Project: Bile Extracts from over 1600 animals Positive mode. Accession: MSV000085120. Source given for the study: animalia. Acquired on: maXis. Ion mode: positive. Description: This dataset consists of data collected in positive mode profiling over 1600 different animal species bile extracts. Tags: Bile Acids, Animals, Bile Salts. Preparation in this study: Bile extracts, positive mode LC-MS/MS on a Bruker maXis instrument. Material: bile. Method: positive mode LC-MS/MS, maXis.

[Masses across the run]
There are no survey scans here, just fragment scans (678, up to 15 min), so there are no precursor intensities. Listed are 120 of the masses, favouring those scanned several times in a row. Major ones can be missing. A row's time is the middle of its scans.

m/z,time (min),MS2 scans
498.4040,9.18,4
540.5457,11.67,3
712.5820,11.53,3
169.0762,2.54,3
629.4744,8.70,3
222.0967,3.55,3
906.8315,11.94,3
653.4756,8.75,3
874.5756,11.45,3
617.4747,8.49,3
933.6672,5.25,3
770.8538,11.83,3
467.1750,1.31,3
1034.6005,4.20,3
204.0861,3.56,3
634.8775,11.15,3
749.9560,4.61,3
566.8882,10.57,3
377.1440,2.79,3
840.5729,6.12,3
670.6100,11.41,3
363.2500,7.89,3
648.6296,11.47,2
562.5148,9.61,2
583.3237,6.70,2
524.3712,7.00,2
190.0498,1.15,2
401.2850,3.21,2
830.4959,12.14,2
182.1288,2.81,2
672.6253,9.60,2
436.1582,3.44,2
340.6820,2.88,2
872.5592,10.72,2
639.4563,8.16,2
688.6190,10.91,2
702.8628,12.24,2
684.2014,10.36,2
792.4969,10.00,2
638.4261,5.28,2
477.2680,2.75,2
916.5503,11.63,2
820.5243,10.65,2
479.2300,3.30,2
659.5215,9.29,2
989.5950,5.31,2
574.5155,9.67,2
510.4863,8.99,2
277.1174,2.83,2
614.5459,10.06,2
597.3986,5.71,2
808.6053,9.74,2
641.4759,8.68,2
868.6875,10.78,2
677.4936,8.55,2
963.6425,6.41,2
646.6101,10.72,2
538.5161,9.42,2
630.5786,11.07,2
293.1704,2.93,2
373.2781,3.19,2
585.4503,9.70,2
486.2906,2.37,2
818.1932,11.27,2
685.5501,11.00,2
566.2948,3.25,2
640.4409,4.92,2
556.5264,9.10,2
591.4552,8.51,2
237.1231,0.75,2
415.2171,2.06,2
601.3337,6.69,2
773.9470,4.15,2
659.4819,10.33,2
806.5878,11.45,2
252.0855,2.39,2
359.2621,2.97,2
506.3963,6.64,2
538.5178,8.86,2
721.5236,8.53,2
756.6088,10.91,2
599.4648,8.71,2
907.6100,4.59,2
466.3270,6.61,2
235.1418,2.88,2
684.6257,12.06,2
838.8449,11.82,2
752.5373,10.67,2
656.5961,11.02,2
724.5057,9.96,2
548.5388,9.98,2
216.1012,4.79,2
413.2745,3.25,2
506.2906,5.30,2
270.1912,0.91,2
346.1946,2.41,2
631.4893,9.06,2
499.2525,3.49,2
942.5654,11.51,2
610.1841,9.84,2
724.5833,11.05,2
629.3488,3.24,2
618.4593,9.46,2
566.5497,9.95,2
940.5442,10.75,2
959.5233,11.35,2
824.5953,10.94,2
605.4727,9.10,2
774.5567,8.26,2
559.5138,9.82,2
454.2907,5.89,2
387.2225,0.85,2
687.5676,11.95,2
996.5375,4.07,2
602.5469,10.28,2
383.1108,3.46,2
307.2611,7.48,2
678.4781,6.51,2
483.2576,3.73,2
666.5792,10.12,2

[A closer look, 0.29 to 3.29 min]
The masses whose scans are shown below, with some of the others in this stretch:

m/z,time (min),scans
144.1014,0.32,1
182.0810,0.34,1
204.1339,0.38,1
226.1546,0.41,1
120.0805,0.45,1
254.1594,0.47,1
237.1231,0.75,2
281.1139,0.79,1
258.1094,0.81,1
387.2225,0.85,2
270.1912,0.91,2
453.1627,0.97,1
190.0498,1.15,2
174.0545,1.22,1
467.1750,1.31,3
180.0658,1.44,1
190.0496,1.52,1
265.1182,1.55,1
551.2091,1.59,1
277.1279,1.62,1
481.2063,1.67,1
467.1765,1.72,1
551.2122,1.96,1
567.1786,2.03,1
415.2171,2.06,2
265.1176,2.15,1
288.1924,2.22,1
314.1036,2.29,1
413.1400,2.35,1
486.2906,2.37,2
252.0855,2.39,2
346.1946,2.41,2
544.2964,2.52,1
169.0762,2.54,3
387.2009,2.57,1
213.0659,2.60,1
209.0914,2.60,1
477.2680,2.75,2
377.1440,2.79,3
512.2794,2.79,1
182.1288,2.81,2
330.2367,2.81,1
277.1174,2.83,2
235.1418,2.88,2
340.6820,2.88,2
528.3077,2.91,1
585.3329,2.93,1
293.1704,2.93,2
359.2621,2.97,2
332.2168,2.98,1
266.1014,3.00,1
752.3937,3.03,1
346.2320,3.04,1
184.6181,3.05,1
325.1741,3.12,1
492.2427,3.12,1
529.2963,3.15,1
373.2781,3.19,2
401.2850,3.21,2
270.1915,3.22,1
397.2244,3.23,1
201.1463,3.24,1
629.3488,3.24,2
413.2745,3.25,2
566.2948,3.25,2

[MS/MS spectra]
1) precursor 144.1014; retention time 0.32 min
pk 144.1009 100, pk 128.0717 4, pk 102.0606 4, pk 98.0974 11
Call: Composition C7H14NO2+; not identified further. (p = 0.99).
Assigned peaks: 98.0974 C6H12N+; 128.0717 C6H10NO2+; 144.1009 precursor

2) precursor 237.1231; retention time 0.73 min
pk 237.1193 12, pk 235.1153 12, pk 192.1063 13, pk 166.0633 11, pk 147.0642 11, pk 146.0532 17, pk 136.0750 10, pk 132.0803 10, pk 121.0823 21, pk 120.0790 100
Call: C12H17N2O3+; most likely C12H16N2O3 as [M+H]+. No structure assigned. (p = 0.77).
Assigned peaks: 120.0790 C8H10N+; 132.0803 C9H10N+; 136.0750 C8H10NO+; 166.0633 C12H8N+

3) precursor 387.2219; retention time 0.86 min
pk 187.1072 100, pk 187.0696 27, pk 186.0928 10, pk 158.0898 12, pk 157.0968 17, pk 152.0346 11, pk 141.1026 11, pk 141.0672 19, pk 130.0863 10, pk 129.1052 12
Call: Not annotated.

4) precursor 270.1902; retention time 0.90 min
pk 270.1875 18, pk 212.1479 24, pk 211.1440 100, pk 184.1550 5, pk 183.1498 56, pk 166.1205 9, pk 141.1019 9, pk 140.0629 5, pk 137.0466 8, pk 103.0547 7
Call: C12H24N5O2+; most likely C12H23N5O2 as [M+H]+. No structure assigned. (p = 0.87). Likely class: Carboxylic acids and derivatives.
Assigned peaks: 103.0547 C8H7+; 141.1019 C7H13N2O+; 183.1498 C10H19N2O+; 211.1440 C11H19N2O2+
Possible structures for C12H23N5O2 [M+H]+ (probability): 0.45 cyclo(L-Leu-Arg), CC(C)CC1NC(=O)C(CCCNC(=N)N)NC1=O; 0.08 CCC(C)C1NC(=O)C(CCCNC(=N)N)NC1=O (in silico); 0.47 not listed

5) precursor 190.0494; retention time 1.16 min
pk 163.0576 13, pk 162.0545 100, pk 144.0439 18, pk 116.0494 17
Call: [M+H]+ of C10H7NO3, probably Kynurenic acid, O=C(O)c1cc(=O)c2ccccc2[nH]1. (p = 0.80). Likely class: Quinolines and derivatives.
Assigned peaks: 116.0494 C8H6N+; 144.0439 C9H6NO+; 162.0545 C9H8NO2+
Possible structures for C10H7NO3 [M+H]+ (probability): 0.80 Kynurenic acid, O=C(O)c1cc(=O)c2ccccc2[nH]1; 0.05 8-hydroxy-2-quinolinecarboxylic acid, O=C(O)c1ccc2cccc(O)c2n1; 0.15 not listed

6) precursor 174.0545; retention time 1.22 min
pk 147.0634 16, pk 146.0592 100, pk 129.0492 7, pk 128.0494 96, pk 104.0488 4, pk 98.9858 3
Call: C10H8NO2+; most likely C10H7NO2 as [M+H]+. No structure assigned. (p = 0.98).
Assigned peaks: 128.0494 C9H6N+; 146.0592 C9H8NO+
Possible structures for C10H7NO2 [M+H]+ (probability): 0.46 2-quinolinecarboxylic acid, O=C(O)c1ccc2ccccc2n1; 0.54 not listed

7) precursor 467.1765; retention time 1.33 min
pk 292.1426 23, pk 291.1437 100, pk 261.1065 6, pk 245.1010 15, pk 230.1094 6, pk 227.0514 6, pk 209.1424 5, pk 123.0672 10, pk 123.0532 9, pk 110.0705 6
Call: Formula candidates: C20H27N4O9+ 0.09. Mass differences fit C6H8O6 to 291.1437.

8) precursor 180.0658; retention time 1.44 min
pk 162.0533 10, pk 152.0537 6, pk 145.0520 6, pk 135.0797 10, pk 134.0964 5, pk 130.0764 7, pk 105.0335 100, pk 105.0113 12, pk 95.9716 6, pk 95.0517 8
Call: Ion formula probably C9H10NO3+. (p = 0.90). Likely class: Benzene and substituted derivatives.
Assigned peaks: 105.0335 C7H5O+; 162.0533 C9H8NO2+

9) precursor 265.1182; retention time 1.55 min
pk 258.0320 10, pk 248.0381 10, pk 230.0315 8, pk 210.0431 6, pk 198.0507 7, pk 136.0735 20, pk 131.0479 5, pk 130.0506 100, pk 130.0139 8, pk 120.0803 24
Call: [M+H]+ of C13H16N2O4; best candidate, uncertain: Phenylacetylglutamine, NC(=O)CCC(NC(=O)Cc1ccccc1)C(=O)O. (p = 0.58). Likely class: Carboxylic acids and derivatives.
Assigned peaks: 120.0803 C8H10N+; 130.0139 C4H4NO4+; 130.0506 C5H8NO3+; 131.0479 C9H7O+
Possible structures for C13H16N2O4 [M+H]+ (probability): 0.58 Phenylacetylglutamine, NC(=O)CCC(NC(=O)Cc1ccccc1)C(=O)O; 0.42 not listed

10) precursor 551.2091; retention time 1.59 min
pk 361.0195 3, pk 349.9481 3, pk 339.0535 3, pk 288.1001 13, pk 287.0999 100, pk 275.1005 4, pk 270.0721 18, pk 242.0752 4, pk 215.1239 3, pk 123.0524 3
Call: Elutes with scan 9, and together they fit one molecule, C13H16N2O4, as [M+H]+ there and [2M+Na]+ here. That would make the ion C26H32N4NaO8+.

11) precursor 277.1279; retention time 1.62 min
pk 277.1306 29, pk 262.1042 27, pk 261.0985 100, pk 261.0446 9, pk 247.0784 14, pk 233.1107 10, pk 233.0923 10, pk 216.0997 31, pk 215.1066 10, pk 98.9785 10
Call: C13H17N4O3+; most likely C13H16N4O3 as [M+H]+. No structure assigned. (p = 0.80).
Assigned peaks: 233.0923 C12H13N2O3+; 261.0985 C12H13N4O3+; 277.1306 precursor
Possible structures for C13H16N4O3 [M+H]+ (probability): 0.21 4-Desmethyltrimethoprim, COc1cc(Cc2cnc(N)nc2N)cc(OC)c1O; 0.13 3-[(2,4-diaminopyrimidin-5-yl)methyl]-2,6-dimethoxyphenol, COc1ccc(Cc2cnc(N)nc2N)c(OC)c1O; 0.04 3-Desmethyltrimethoprim, COc1cc(Cc2cnc(N)nc2N)cc(O)c1OC; 0.62 not listed

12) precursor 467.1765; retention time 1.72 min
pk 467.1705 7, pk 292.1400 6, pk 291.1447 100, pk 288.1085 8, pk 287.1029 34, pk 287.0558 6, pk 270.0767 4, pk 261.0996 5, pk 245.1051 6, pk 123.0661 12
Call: Formula candidates: C20H27N4O9+ 0.08. Mass differences fit C6H8O6 to 291.1447.

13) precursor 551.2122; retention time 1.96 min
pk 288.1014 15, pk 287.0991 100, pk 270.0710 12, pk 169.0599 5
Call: Composition C26H32N4NaO8+; not identified further. (p = 0.99). Likely class: Carboxylic acids and derivatives.
Assigned peaks: 169.0599 C7H9N2O3+

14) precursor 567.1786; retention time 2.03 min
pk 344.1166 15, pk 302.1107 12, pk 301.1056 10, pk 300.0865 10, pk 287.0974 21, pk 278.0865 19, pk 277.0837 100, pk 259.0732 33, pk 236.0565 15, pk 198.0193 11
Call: Formula candidates: C25H31N2O13+ 0.11.

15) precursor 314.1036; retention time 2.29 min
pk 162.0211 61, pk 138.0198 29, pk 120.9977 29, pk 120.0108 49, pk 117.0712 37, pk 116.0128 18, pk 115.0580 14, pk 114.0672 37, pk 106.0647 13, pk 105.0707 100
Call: Formula candidates: C14H20NO5S+ 0.21.

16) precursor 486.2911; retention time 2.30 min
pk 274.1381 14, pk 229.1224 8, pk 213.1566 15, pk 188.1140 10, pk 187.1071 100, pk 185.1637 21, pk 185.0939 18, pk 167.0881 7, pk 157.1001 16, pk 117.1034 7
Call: C22H40N5O7+; most likely C22H39N5O7 as [M+H]+. No structure assigned. (p = 0.86). Likely class: Polypeptides. This scan alone may not settle the call.
Assigned peaks: 117.1034 C5H13N2O+; 157.1001 C12H13+; 185.1637 C10H21N2O+; 187.1071 C8H15N2O3+; 188.1140 C6H14N5O2+; 229.1224 C15H17O2+; 274.1381 C11H20N3O5+
Possible structures for C22H39N5O7 [M+H]+ (probability): 0.28 CC(C)CC(NC(=O)C(N)C(C)C)C(=O)NC(CO)C(=O)N1CCCC1C(=O)NC(C)C(=O)O; 0.04 CCC(C)C(NC(=O)C(N)C(C)C)C(=O)NC(CO)C(=O)N1CCCC1C(=O)NC(C)C(=O)O (in silico); 0.68 not listed

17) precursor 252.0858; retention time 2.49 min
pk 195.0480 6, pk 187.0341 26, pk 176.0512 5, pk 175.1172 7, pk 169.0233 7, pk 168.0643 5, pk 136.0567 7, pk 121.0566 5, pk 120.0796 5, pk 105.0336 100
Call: Formula candidates: C10H13F3NO3+ 0.27.

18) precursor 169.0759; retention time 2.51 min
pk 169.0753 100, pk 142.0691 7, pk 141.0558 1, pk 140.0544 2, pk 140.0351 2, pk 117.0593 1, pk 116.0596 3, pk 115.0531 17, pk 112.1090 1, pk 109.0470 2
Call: [M+H]+ of C11H8N2; best candidate, uncertain: Norharman, c1ccc2c(c1)[nH]c1cnccc12. (p = 0.55). Likely class: Indoles and derivatives. This scan alone may not settle the call.
Assigned peaks: 115.0531 C9H7+; 169.0753 precursor
Possible structures for C11H8N2 [M+H]+ (probability): 0.55 Norharman, c1ccc2c(c1)[nH]c1cnccc12; 0.04 5-Carboline, c1ccc2c(c1)[nH]c1ccncc12; 0.41 not listed

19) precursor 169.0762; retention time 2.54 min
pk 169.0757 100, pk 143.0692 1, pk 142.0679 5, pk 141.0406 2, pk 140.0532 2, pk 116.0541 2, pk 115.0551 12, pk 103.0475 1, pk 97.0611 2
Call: Composition C11H9N2+; not identified further. This scan alone may not settle the call.

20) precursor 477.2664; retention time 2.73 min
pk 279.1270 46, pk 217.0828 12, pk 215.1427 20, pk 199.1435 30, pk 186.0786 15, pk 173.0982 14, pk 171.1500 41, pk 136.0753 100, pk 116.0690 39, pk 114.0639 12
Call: C24H37N4O6+; most likely C24H36N4O6 as [M+H]+. No structure assigned. This scan alone may not settle the call. (p = 0.91).
Assigned peaks: 136.0753 C8H10NO+; 171.1500 C9H19N2O+; 199.1435 C10H19N2O2+; 215.1427 C15H19O+; 217.0828 C8H13N2O5+; 279.1270 C9H19N4O6+
Possible structures for C24H36N4O6 [M+H]+ (probability): 0.19 CC(C)C(N)C(=O)NC(C(=O)NC(Cc1ccc(O)cc1)C(=O)N1CCCC1C(=O)O)C(C)C (in silico); 0.81 not listed

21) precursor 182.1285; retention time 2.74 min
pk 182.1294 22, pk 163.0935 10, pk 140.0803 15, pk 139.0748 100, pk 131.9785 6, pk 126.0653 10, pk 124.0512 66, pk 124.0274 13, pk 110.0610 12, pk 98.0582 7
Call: C9H16N3O+; most likely C9H15N3O as [M+H]+. No structure assigned. This scan alone may not settle the call. (p = 0.92).
Assigned peaks: 98.0582 C5H8NO+; 110.0610 C6H8NO+; 124.0512 C5H6N3O+; 126.0653 C5H8N3O+; 182.1294 precursor

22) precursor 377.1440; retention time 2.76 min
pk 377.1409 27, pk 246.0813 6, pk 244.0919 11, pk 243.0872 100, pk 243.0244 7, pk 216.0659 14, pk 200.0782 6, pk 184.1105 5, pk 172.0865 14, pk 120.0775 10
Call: [M+H]+ of C17H20N4O6; best candidate, uncertain: Riboflavin, Cc1cc2nc3c(=O)[nH]c(=O)nc-3n(CC(O)C(O)C(O)CO)c2cc1C. (p = 0.69). Likely class: Pteridines and derivatives.
Assigned peaks: 120.0775 C3H10N3O2+; 172.0865 C10H10N3+; 184.1105 C13H14N+; 216.0659 C12H10NO3+; 377.1409 precursor
Possible structures for C17H20N4O6 [M+H]+ (probability): 0.69 Riboflavin, Cc1cc2nc3c(=O)[nH]c(=O)nc-3n(CC(O)C(O)C(O)CO)c2cc1C; 0.08 Cc1cc2nc(-c3nnco3)c(=O)n(CC(O)C(O)C(O)CO)c2cc1C; 0.06 Cc1cc2nc3[nH]c(=O)n(CC(O)C(O)C(O)CO)c(=O)c3nc2cc1C; 0.05 Cc1cccc2c1nc1c(=O)n(C)c(=O)nc-1n2CC(O)C(O)C(O)CO; 0.12 not listed

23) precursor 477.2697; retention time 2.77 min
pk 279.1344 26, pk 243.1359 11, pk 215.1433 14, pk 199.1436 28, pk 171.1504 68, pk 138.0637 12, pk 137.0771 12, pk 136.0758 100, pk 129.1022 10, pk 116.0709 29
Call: Ion formula probably C24H37N4O6+. (p = 0.58).
Assigned peaks: 116.0709 C5H10NO2+; 129.1022 C6H13N2O+; 136.0758 C8H10NO+; 171.1504 C9H19N2O+; 199.1436 C10H19N2O2+; 215.1433 C15H19O+; 279.1344 C14H19N2O4+
Possible structures for C24H36N4O6 [M+H]+ (probability): 0.06 CC(C)C(N)C(=O)NC(C(=O)NC(Cc1ccc(O)cc1)C(=O)N1CCCC1C(=O)O)C(C)C (in silico); 0.04 CCC(N)C(=O)NC(CC(C)C)C(=O)NC(Cc1ccc(O)cc1)C(=O)N1CCCC1C(=O)O (in silico); 0.90 not listed

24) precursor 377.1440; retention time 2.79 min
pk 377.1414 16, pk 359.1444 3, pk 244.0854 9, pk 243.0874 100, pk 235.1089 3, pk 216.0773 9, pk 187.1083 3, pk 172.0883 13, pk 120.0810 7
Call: [M+H]+ of C17H20N4O6, probably Riboflavin, Cc1cc2nc3c(=O)[nH]c(=O)nc-3n(CC(O)C(O)C(O)CO)c2cc1C. (p = 0.88). Likely class: Pteridines and derivatives.
Assigned peaks: 120.0810 C8H10N+; 216.0773 C11H10N3O2+; 244.0854 C16H10N3+; 377.1414 precursor
Possible structures for C17H20N4O6 [M+H]+ (probability): 0.88 Riboflavin, Cc1cc2nc3c(=O)[nH]c(=O)nc-3n(CC(O)C(O)C(O)CO)c2cc1C; 0.12 not listed

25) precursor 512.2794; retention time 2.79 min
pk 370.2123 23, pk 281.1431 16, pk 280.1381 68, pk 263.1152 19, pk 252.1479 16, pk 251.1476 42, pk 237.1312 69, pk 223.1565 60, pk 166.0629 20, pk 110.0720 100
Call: Ion formula probably C22H38N7O7+. The call may need more than this one scan. (p = 0.66).
Assigned peaks: 110.0720 C5H8N3+; 252.1479 C16H18N3+

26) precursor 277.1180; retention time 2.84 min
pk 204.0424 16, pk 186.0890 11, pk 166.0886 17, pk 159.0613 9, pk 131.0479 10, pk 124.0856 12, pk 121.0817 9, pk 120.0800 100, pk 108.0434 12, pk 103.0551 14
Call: C14H17N2O4+; most likely C14H16N2O4 as [M+H]+. No structure assigned. (p = 0.84). Likely class: Carboxylic acids and derivatives.
Assigned peaks: 103.0551 C8H7+; 108.0434 C6H6NO+; 120.0800 C8H10N+; 131.0479 C9H7O+
Possible structures for C14H18N2O5 [M+H-H2O]+ (probability): 0.19 Glutamylphenylalanine, NC(CCC(=O)NC(Cc1ccccc1)C(=O)O)C(=O)O; 0.81 not listed

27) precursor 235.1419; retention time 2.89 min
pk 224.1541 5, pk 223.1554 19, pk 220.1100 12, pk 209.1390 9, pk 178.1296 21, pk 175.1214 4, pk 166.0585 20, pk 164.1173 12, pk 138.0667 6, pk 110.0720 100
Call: Formula candidates: C13H19N2O2+ 0.11.

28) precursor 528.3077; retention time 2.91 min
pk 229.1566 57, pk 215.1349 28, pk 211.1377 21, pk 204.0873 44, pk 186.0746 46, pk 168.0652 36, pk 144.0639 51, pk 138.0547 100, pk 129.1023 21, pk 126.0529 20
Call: No confident match or formula.

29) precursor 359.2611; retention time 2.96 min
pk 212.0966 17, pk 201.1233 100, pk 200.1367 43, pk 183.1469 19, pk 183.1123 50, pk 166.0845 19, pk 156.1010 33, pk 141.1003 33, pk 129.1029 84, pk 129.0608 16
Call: No confident match or formula.

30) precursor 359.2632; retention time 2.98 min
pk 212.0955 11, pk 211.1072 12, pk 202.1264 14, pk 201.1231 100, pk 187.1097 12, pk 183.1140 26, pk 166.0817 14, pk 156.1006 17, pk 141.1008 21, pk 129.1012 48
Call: Formula candidates: C17H35N4O4+ 0.15.

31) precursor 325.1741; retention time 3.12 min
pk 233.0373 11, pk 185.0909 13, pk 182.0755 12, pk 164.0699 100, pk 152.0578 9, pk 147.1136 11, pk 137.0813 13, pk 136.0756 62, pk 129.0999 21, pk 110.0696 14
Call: Ion formula probably C16H25N2O5+. Another ion of the same compound would help confirm this. (p = 0.50).
Assigned peaks: 136.0756 C8H10NO+; 147.1136 C6H15N2O2+; 164.0699 C9H10NO2+; 185.0909 C8H13N2O3+

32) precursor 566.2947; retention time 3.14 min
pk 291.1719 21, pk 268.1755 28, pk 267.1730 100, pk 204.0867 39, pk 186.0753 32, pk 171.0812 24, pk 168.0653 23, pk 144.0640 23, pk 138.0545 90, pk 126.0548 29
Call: C29H44NO10+; most likely C29H43NO10 as [M+H]+. No structure assigned. (p = 0.73).
Assigned peaks: 126.0548 C6H8NO2+; 138.0545 C7H8NO2+; 144.0640 C6H10NO3+; 168.0653 C8H10NO3+; 171.0812 C12H11O+; 186.0753 C8H12NO4+; 204.0867 C8H14NO5+; 267.1730 C19H23O+; 291.1719 C21H23O+

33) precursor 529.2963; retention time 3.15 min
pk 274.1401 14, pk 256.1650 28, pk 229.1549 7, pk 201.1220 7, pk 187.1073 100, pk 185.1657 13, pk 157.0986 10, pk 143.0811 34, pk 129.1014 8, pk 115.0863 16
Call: Ion formula probably C26H45N2O7S+. This scan alone may not settle the call. (p = 0.87).
Assigned peaks: 115.0863 C5H11N2O+; 129.1014 C6H13N2O+; 143.0811 C6H11N2O2+; 185.1657 C10H21N2O+; 187.1073 C8H15N2O3+; 201.1220 C9H17N2O3+; 229.1549 C11H21N2O3+
Possible structures for C26H41NO7S [M+NH4]+ (probability): 0.11 CC(CCC(=O)NCCS(=O)(=O)O)C1CCC2C3C(O)CC4=CC(=O)CCC4(C)C3CC(O)C12C (in silico); 0.89 not listed

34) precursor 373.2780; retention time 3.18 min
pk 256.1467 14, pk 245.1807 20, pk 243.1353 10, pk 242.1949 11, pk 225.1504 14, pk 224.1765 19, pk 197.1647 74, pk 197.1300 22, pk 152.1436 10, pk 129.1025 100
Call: Ion formula probably C18H37N4O4+. (p = 0.66).
Assigned peaks: 129.1025 C6H13N2O+; 152.1436 C10H18N+; 197.1647 C11H21N2O+; 243.1353 C11H19N2O4+
Possible structures for C18H36N4O4 [M+H]+ (probability): 0.23 Lys-Leu-Leu, CC(C)CC(NC(=O)C(CC(C)C)NC(=O)C(N)CCCCN)C(=O)O; 0.11 Lys-Ile-Ile, CCC(C)C(NC(=O)C(NC(=O)C(N)CCCCN)C(C)CC)C(=O)O; 0.09 Lys-Ile-Leu, CCC(C)C(NC(=O)C(N)CCCCN)C(=O)NC(CC(C)C)C(=O)O; 0.06 Lys-Leu-Ile, CCC(C)C(NC(=O)C(CC(C)C)NC(=O)C(N)CCCCN)C(=O)O; 0.04 Leu-Lys-Leu, CC(C)CC(N)C(=O)NC(CCCCN)C(=O)NC(CC(C)C)C(=O)O; 0.47 not listed

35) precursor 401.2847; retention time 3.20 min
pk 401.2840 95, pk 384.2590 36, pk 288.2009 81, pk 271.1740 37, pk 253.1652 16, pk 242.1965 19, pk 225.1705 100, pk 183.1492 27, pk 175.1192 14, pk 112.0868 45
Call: [M+H]+ of C18H36N6O4; a weak lead is Arg-Ile-Ile, CCC(C)C(NC(=O)C(NC(=O)C(N)CCCN=C(N)N)C(C)CC)C(=O)O or something close to it. (p = 0.52). Likely class: Polypeptides.
Assigned peaks: 112.0868 C5H10N3+; 175.1192 C6H15N4O2+; 183.1492 C10H19N2O+; 225.1705 C11H21N4O+; 242.1965 C11H24N5O+; 253.1652 C12H21N4O2+; 271.1740 C12H23N4O3+; 288.2009 C12H26N5O3+; 384.2590 C18H34N5O4+; 401.2840 precursor

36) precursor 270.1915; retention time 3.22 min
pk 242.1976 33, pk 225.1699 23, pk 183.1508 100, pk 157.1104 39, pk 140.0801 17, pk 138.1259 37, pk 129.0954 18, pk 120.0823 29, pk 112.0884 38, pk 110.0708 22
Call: Ion formula probably C12H24N5O2+. (p = 0.52).
Assigned peaks: 110.0708 C5H8N3+; 138.1259 C9H16N+; 140.0801 C6H10N3O+; 225.1699 C11H21N4O+; 242.1976 C11H24N5O+
Possible structures for C12H23N5O2 [M+H]+ (probability): 0.34 cyclo(L-Leu-Arg), CC(C)CC1NC(=O)C(CCCNC(=N)N)NC1=O; 0.66 not listed

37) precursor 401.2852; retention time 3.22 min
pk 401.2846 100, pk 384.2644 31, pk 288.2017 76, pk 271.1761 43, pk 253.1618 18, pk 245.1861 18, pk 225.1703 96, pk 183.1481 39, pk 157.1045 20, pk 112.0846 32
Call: [M+H]+ of C18H36N6O4; a weak lead is Arg-Ile-Ile, CCC(C)C(NC(=O)C(NC(=O)C(N)CCCN=C(N)N)C(C)CC)C(=O)O or something close to it. (p = 0.52). Likely class: Polypeptides.
Assigned peaks: 183.1481 C10H19N2O+; 225.1703 C11H21N4O+; 245.1861 C12H25N2O3+; 253.1618 C7H21N6O4+; 271.1761 C12H23N4O3+; 288.2017 C12H26N5O3+; 401.2846 precursor

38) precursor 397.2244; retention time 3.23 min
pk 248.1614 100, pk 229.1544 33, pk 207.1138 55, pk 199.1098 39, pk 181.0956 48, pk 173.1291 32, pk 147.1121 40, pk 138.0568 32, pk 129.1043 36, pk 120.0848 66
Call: No confident match or formula.

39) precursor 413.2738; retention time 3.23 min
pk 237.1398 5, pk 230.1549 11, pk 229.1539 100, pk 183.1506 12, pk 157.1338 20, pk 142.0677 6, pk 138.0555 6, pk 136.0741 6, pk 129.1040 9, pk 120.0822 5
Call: C20H37N4O5+; most likely C20H36N4O5 as [M+H]+. No structure assigned. (p = 0.78).
Assigned peaks: 138.0555 C7H8NO2+; 157.1338 C8H17N2O+; 183.1506 C10H19N2O+; 229.1539 C11H21N2O3+
Possible structures for C20H36N4O5 [M+H]+ (probability): 0.06 CCC(C)C(NC(=O)C1CCCN1C(=O)C(NC(=O)C(C)N)C(C)CC)C(=O)O (in silico); 0.04 CCC(C)C(N)C(=O)NC(C)C(=O)N1CCCC1C(=O)NC(C(=O)O)C(C)CC (in silico); 0.90 not listed

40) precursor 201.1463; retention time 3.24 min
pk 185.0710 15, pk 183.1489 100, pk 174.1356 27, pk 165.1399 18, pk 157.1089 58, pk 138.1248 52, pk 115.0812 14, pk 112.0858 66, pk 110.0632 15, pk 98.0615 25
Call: Mass differences fit HCN to 174.1356.

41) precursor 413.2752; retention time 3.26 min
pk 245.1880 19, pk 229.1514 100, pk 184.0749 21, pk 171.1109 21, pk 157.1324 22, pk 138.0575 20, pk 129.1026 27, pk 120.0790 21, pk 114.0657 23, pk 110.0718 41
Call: C20H37N4O5+; most likely C20H36N4O5 as [M+H]+. No structure assigned. This scan alone may not settle the call. (p = 0.72).
Assigned peaks: 110.0718 C5H8N3+; 114.0657 C4H8N3O+; 120.0790 C8H10N+; 129.1026 C6H13N2O+; 157.1324 C8H17N2O+; 171.1109 C8H15N2O2+; 184.0749 C12H10NO+

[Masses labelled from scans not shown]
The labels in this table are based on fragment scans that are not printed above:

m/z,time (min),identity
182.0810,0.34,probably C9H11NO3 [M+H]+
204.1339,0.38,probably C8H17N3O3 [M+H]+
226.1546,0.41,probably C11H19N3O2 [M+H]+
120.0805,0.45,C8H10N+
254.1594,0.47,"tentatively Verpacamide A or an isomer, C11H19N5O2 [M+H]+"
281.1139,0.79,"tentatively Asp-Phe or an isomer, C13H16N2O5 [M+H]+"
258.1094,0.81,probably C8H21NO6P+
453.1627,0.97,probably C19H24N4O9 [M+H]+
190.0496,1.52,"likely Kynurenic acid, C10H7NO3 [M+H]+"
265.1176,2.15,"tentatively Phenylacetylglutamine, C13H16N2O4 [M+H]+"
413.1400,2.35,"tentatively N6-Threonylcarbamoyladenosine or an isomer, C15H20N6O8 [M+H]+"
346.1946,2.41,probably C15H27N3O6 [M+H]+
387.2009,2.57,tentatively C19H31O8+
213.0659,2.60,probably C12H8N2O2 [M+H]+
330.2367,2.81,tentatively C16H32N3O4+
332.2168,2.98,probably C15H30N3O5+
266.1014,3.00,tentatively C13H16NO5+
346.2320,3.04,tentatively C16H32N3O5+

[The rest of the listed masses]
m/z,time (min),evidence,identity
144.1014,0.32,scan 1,C7H14NO2+
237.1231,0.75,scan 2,probably C12H16N2O3 [M+H]+
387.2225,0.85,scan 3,unknown
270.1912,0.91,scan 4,probably C12H23N5O2 [M+H]+
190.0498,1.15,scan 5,"likely Kynurenic acid, C10H7NO3 [M+H]+"
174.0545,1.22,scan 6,probably C10H7NO2 [M+H]+
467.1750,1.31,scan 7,unknown
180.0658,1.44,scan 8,tentatively C9H10NO3+
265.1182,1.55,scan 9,"tentatively Phenylacetylglutamine, C13H16N2O4 [M+H]+"
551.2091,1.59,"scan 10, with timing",probably [2M+Na]+ of the molecule that gives 265.1182 (tentatively Phenylacetylglutamine)
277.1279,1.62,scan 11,probably C13H16N4O3 [M+H]+
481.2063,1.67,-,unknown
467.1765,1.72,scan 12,unknown
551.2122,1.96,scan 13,C26H32N4NaO8+
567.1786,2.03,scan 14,unknown
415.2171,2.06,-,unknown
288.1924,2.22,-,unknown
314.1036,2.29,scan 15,unknown
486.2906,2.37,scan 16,probably C22H39N5O7 [M+H]+
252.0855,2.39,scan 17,unknown
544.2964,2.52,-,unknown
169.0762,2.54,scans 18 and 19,"tentatively Norharman, C11H8N2 [M+H]+"
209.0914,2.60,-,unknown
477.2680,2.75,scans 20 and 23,probably C24H36N4O6 [M+H]+
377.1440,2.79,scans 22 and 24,"likely Riboflavin, C17H20N4O6 [M+H]+"
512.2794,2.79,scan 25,tentatively C22H38N7O7+
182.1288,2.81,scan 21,probably C9H15N3O [M+H]+
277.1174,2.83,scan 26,probably C14H16N2O4 [M+H]+
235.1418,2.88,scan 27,unknown
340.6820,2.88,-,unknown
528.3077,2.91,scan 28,unknown
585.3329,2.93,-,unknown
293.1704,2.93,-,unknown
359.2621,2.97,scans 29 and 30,unknown
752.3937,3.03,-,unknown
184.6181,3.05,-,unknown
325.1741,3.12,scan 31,tentatively C16H25N2O5+
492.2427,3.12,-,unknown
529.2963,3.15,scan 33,tentatively C26H45N2O7S+
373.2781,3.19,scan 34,tentatively C18H37N4O4+
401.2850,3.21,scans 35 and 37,"tentatively Arg-Ile-Ile or an isomer, C18H36N6O4 [M+H]+"
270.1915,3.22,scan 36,tentatively C12H24N5O2+
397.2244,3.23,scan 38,unknown
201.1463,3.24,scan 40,unknown
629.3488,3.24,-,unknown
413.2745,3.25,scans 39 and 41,probably C20H36N4O5 [M+H]+
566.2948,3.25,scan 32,probably C29H43NO10 [M+H]+

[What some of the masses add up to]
- At 1.55 min, 2 masses probably come from one molecule, tentatively Phenylacetylglutamine (C13H16N2O4): 265.1182 [M+H]+ and 551.2091 [2M+Na]+.